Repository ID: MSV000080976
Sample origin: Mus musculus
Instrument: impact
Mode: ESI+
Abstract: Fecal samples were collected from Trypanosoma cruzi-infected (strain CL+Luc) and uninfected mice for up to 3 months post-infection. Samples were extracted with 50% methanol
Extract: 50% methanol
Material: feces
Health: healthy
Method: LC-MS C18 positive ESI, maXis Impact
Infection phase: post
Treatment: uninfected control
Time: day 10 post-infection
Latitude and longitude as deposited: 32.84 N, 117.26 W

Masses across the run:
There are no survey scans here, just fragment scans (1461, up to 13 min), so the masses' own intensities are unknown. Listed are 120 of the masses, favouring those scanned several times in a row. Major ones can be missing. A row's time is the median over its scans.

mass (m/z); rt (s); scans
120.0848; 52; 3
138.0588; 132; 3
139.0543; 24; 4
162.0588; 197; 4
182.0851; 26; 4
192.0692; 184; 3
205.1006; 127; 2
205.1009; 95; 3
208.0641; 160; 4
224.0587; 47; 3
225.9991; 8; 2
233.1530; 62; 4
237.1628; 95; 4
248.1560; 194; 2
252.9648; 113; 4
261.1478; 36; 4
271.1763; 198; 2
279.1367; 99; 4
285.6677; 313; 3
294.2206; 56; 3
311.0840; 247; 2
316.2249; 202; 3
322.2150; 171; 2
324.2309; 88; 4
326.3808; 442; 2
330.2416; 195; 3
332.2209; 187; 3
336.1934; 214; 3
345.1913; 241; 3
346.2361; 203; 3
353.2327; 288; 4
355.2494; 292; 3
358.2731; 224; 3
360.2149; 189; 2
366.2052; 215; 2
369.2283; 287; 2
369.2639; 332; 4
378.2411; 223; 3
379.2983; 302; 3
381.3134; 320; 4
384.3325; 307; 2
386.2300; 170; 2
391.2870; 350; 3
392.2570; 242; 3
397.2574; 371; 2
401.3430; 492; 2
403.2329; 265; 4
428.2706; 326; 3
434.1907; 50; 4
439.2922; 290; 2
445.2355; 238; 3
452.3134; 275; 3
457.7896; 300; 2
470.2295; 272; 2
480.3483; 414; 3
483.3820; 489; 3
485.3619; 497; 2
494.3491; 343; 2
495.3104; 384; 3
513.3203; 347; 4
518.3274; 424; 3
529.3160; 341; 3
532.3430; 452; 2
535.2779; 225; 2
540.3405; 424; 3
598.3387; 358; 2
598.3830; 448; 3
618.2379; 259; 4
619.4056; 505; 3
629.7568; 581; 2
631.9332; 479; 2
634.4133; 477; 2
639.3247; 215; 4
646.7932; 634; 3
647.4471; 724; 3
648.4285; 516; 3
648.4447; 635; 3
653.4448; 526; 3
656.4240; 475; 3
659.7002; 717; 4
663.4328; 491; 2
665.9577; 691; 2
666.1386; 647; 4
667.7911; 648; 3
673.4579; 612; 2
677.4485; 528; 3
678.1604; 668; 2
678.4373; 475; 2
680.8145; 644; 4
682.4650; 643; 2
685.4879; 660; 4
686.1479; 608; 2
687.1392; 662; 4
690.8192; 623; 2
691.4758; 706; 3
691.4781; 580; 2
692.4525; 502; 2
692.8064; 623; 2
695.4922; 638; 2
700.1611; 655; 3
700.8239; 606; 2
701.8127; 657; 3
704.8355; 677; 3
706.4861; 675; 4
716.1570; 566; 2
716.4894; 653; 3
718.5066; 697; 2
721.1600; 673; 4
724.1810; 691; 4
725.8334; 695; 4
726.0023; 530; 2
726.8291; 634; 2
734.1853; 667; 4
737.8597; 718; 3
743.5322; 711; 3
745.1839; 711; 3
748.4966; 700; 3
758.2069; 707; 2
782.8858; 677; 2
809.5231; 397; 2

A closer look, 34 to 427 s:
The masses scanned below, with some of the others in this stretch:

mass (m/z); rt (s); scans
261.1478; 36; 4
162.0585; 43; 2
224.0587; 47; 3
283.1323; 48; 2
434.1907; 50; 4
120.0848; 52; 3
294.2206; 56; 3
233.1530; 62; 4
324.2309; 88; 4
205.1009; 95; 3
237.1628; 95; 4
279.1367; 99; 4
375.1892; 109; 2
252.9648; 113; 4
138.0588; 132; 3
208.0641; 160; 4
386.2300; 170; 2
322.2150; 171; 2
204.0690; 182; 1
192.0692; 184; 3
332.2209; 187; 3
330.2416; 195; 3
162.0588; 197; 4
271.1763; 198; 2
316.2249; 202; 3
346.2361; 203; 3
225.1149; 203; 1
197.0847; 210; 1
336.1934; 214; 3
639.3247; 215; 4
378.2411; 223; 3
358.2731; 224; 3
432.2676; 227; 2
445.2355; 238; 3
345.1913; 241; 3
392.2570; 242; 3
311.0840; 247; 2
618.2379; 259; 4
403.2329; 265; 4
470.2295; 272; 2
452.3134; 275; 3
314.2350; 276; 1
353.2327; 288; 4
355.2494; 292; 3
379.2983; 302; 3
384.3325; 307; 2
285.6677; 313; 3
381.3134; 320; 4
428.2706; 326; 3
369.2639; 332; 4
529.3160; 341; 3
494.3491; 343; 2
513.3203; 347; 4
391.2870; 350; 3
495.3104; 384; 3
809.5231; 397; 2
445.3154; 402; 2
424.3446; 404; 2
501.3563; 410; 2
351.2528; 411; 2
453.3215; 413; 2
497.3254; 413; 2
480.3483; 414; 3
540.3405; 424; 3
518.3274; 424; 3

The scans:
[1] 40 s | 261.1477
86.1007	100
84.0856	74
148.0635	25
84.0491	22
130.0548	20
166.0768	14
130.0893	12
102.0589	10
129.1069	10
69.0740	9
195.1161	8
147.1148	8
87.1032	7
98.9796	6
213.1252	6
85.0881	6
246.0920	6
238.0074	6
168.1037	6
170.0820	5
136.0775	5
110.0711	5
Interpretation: Best ion formula, uncertain: C11H21N2O5+. This scan alone may not settle the call. Some main peaks are unassigned, so the spectrum may be mixed.

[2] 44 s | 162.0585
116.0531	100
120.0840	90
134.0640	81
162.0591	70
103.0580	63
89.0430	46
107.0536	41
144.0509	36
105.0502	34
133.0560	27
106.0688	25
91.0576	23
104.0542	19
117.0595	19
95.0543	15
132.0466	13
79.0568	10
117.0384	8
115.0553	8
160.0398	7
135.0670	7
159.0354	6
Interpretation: Best ion formula, uncertain: C6H12NO2S+. This scan alone may not settle the call. Estimated probability 0.71.

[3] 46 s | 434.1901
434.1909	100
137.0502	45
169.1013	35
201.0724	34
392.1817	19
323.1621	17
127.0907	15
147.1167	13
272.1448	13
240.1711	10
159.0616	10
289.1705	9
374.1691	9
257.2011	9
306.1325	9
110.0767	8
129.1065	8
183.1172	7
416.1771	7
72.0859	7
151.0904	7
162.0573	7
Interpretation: Ion C17H32N5O4S2+, likely [M+H]+ of C17H31N5O4S2; structure open. This scan alone may not settle the call. Estimated probability 0.78.

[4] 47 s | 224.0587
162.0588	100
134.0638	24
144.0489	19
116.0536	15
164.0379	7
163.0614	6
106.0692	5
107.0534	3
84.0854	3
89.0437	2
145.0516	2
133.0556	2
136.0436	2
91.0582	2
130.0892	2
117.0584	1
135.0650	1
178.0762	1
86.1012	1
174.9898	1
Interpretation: Formula candidates: C7H14NO5S+, score 0.73. The first would be C7H13NO5S as [M+H]+. Assuming C7H14NO5S+: fragments: 164.0379 C5H10NO3S+, 162.0588 C6H12NO2S+, 144.0489 C6H10NOS+, 134.0638 C5H12NOS+, 116.0536 C5H10NS+, 106.0692 C4H12NS+.

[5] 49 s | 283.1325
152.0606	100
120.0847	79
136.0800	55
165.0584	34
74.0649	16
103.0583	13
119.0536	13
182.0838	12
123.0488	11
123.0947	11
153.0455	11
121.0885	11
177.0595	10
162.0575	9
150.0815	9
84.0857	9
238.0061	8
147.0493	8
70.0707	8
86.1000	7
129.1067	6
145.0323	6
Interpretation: Fragment formulas: 182.0838 C9H12NO3+, 162.0575 C9H8NO2+. Best ion formula, uncertain: C13H19N2O5+. Some main peaks are unassigned, so the spectrum may be mixed.

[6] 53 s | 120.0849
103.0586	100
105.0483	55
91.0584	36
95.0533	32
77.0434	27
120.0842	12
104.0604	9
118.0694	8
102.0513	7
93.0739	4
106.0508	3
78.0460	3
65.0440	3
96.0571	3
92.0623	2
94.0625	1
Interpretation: Best ion formula, uncertain: C5H14NS+. The call may need more than this one scan. Estimated probability 0.78.

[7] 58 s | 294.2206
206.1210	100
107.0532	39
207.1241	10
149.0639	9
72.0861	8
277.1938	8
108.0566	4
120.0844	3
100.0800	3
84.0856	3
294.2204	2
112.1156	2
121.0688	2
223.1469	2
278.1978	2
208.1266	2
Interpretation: Best ion formula, uncertain: C16H28N3O2+. This scan alone may not settle the call. Some main peaks are unassigned, so the spectrum may be mixed.

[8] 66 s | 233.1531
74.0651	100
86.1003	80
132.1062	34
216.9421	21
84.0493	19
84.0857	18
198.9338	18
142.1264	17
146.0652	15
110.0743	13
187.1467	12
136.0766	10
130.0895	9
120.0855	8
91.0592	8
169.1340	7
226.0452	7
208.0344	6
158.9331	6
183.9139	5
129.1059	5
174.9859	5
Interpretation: Best ion formula, uncertain: C10H21N2O4+. This scan alone may not settle the call. Some main peaks are unassigned, so the spectrum may be mixed.

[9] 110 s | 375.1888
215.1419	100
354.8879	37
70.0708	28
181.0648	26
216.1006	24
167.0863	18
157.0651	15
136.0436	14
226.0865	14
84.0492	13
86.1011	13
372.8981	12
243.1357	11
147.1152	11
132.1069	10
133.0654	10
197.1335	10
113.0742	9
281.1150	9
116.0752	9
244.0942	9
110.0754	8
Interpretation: Ion C15H27N4O7+, likely [M+H]+ of C15H26N4O7; structure open. This scan alone may not settle the call. Estimated probability 0.87.
Ranked candidates for C15H26N4O7 [M+H]+: Asn-Glu-Leu, CC(C)CC(NC(=O)C(CCC(=O)O)NC(=O)C(N)CC(N)=O)C(=O)O (11%); Asn-Glu-Ile, CCC(C)C(NC(=O)C(CCC(=O)O)NC(=O)C(N)CC(N)=O)C(=O)O (7%); something else (82%)

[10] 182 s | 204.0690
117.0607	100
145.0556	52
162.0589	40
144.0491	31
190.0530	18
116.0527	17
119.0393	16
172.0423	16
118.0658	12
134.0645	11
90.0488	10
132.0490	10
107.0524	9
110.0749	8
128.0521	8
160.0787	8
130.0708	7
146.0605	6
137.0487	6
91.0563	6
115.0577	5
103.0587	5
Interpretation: Formula candidates: C8H14NO3S+, score 0.85. Assuming C8H14NO3S+: assigned product ions: 190.0530 C7H12NO3S+, 172.0423 C7H10NO2S+, 162.0589 C6H12NO2S+, 144.0491 C6H10NOS+, 134.0645 C5H12NOS+, 116.0527 C5H10NS+. Losses from the precursor: CH4O to 172.0423, C2H2O to 162.0589, C2H4O2 to 144.0491.

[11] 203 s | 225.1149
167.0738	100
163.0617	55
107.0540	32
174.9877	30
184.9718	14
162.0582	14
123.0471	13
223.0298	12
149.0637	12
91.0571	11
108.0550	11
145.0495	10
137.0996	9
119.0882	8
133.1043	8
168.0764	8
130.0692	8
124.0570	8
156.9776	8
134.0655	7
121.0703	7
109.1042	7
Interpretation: Composition C12H17O4+; not identified further. This scan alone may not settle the call. Some main peaks are unassigned, so the spectrum may be mixed.

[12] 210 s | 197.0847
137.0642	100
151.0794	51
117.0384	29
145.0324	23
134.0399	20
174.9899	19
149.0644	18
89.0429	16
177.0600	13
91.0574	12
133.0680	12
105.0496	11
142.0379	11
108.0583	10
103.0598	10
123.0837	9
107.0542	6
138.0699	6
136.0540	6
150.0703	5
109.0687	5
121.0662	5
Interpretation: Formula candidates: C7H17O4S+, score 0.46. Losses from the precursor: CH2O2 to 151.0794, C2H4O2 to 137.0642, CH2O2 + H2O to 133.0680.

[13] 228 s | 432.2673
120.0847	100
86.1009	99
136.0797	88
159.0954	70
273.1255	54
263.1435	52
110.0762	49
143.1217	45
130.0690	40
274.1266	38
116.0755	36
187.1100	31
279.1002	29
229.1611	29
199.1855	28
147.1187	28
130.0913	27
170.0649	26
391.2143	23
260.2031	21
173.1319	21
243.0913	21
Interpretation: No confident match or formula.

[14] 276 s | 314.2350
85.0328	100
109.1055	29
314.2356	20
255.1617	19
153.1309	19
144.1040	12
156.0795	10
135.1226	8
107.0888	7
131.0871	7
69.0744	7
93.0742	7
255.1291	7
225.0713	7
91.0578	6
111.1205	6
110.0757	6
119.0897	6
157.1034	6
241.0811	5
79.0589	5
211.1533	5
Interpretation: Losses from the precursor: C3H9N to 255.1617.

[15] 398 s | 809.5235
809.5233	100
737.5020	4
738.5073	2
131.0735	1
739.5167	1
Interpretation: Best ion formula, uncertain: C39H78NaO15+. Another ion of the same compound would help confirm this. Estimated probability 0.72.

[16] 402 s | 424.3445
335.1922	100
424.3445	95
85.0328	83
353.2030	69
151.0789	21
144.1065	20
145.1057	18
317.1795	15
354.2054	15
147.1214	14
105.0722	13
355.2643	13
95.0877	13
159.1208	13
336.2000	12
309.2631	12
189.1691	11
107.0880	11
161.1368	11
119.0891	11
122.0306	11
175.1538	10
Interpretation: Best ion formula, uncertain: C25H46NO4+. Some main peaks are unassigned, so the spectrum may be mixed.

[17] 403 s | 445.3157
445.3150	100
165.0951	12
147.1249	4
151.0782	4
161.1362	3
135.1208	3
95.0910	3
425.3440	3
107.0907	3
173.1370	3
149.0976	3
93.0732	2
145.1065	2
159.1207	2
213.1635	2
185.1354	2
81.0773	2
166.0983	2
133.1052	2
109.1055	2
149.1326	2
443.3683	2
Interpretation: No confident match or formula.

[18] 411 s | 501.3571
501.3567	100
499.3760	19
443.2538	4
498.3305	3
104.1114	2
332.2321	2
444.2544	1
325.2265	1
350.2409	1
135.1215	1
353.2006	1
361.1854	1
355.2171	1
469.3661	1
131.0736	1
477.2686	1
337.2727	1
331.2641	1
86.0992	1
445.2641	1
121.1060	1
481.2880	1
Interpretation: Best ion formula, uncertain: C29H50NaO5+. Another ion of the same compound would help confirm this.

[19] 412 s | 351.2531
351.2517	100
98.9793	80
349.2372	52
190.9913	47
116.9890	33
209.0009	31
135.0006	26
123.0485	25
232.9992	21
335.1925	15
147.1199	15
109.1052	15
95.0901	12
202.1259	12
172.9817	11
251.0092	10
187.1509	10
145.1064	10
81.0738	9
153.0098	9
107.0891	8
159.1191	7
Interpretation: No confident match or formula.

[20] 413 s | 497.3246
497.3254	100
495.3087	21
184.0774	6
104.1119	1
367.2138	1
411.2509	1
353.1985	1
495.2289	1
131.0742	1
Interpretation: Best ion formula, uncertain: C29H46NaO5+. This scan alone may not settle the call.

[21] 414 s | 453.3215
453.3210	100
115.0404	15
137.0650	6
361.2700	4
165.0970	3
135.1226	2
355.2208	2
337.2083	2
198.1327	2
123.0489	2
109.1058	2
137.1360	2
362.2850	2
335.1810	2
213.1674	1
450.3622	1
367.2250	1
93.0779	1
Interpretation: Composition C24H46NaO6+; not identified further. This scan alone may not settle the call.

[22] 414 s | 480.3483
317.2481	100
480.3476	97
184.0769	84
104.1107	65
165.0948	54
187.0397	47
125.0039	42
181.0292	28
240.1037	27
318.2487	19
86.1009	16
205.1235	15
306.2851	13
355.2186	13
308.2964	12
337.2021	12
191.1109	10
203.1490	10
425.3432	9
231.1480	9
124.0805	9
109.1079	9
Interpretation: Assigned ions: 317.2481 C21H33O2+, 205.1235 C13H17O2+. Ion C24H51NO6P+, likely [M+H]+ of C24H50NO6P; structure open.

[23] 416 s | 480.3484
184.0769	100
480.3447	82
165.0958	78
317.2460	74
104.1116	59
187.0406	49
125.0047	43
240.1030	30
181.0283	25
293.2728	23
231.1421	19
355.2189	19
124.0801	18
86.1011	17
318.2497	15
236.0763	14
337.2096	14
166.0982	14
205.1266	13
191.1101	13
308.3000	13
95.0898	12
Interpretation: Best ion formula, uncertain: C24H51NO6P+.

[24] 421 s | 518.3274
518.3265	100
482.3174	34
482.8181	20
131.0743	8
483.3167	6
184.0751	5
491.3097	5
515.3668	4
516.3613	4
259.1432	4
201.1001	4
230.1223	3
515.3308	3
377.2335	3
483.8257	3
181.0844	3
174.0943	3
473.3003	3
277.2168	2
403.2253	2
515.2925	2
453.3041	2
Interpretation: Best ion formula, uncertain: C26H49NO7P+. This scan alone may not settle the call.

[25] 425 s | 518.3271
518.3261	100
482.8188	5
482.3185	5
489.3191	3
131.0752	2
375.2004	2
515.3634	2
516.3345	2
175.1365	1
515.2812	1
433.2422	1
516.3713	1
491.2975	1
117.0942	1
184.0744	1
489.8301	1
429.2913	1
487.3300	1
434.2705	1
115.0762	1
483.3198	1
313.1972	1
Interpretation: Best ion formula, uncertain: C26H49NO7P+. This scan alone may not settle the call.

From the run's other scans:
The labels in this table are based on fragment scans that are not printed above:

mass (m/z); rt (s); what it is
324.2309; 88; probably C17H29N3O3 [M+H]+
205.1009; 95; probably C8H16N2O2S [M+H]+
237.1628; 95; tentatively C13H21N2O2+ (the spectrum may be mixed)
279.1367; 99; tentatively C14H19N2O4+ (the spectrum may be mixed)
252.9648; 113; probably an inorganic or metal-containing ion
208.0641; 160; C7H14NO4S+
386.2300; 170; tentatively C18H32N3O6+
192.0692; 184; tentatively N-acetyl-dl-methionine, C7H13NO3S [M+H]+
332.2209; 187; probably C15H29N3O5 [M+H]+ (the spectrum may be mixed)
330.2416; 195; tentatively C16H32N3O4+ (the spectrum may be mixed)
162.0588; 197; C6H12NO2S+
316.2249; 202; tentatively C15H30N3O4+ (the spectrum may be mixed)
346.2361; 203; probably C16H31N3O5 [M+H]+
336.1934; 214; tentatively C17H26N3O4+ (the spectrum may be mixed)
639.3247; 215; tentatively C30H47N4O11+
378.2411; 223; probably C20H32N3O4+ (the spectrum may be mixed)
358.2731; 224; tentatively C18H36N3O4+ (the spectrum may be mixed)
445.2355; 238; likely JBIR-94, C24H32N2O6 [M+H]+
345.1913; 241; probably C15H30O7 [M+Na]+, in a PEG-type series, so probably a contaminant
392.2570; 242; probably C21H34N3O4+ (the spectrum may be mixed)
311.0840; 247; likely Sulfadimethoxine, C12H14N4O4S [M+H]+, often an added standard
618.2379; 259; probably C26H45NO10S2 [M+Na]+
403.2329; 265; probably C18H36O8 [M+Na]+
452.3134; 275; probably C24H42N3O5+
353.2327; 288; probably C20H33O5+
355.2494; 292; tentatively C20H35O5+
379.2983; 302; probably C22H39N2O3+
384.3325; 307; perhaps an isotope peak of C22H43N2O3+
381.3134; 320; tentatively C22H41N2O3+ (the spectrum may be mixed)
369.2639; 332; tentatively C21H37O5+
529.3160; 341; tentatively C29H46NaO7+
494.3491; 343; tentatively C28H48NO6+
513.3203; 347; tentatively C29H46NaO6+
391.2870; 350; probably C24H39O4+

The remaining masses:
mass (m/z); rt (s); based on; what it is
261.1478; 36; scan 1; tentatively C11H21N2O5+ (the spectrum may be mixed)
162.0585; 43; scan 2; tentatively C6H12NO2S+
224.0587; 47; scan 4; unknown
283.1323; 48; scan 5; tentatively C13H19N2O5+ (the spectrum may be mixed)
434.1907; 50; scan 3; probably C17H31N5O4S2 [M+H]+
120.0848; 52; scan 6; tentatively C5H14NS+
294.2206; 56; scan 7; tentatively C16H28N3O2+ (the spectrum may be mixed)
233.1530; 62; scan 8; tentatively C10H21N2O4+ (the spectrum may be mixed)
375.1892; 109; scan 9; probably C15H26N4O7 [M+H]+
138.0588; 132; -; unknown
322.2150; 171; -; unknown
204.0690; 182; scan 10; unknown
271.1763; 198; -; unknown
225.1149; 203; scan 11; probably C12H17O4+ (the spectrum may be mixed)
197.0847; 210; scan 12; unknown
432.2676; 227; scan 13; unknown
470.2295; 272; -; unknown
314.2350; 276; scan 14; unknown
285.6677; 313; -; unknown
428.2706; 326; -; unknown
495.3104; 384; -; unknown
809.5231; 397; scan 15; tentatively C39H78NaO15+
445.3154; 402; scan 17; unknown
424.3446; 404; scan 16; tentatively C25H46NO4+ (the spectrum may be mixed)
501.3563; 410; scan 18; tentatively C29H50NaO5+
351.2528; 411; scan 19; unknown
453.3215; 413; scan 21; probably C24H46NaO6+
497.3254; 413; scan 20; tentatively C29H46NaO5+
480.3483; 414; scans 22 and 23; probably C24H50NO6P [M+H]+
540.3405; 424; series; probably an ethoxylated polymer, one of a series 44.026 Da apart in neutral mass
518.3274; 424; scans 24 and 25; tentatively C26H49NO7P+, in a PEG-type series, so probably a contaminant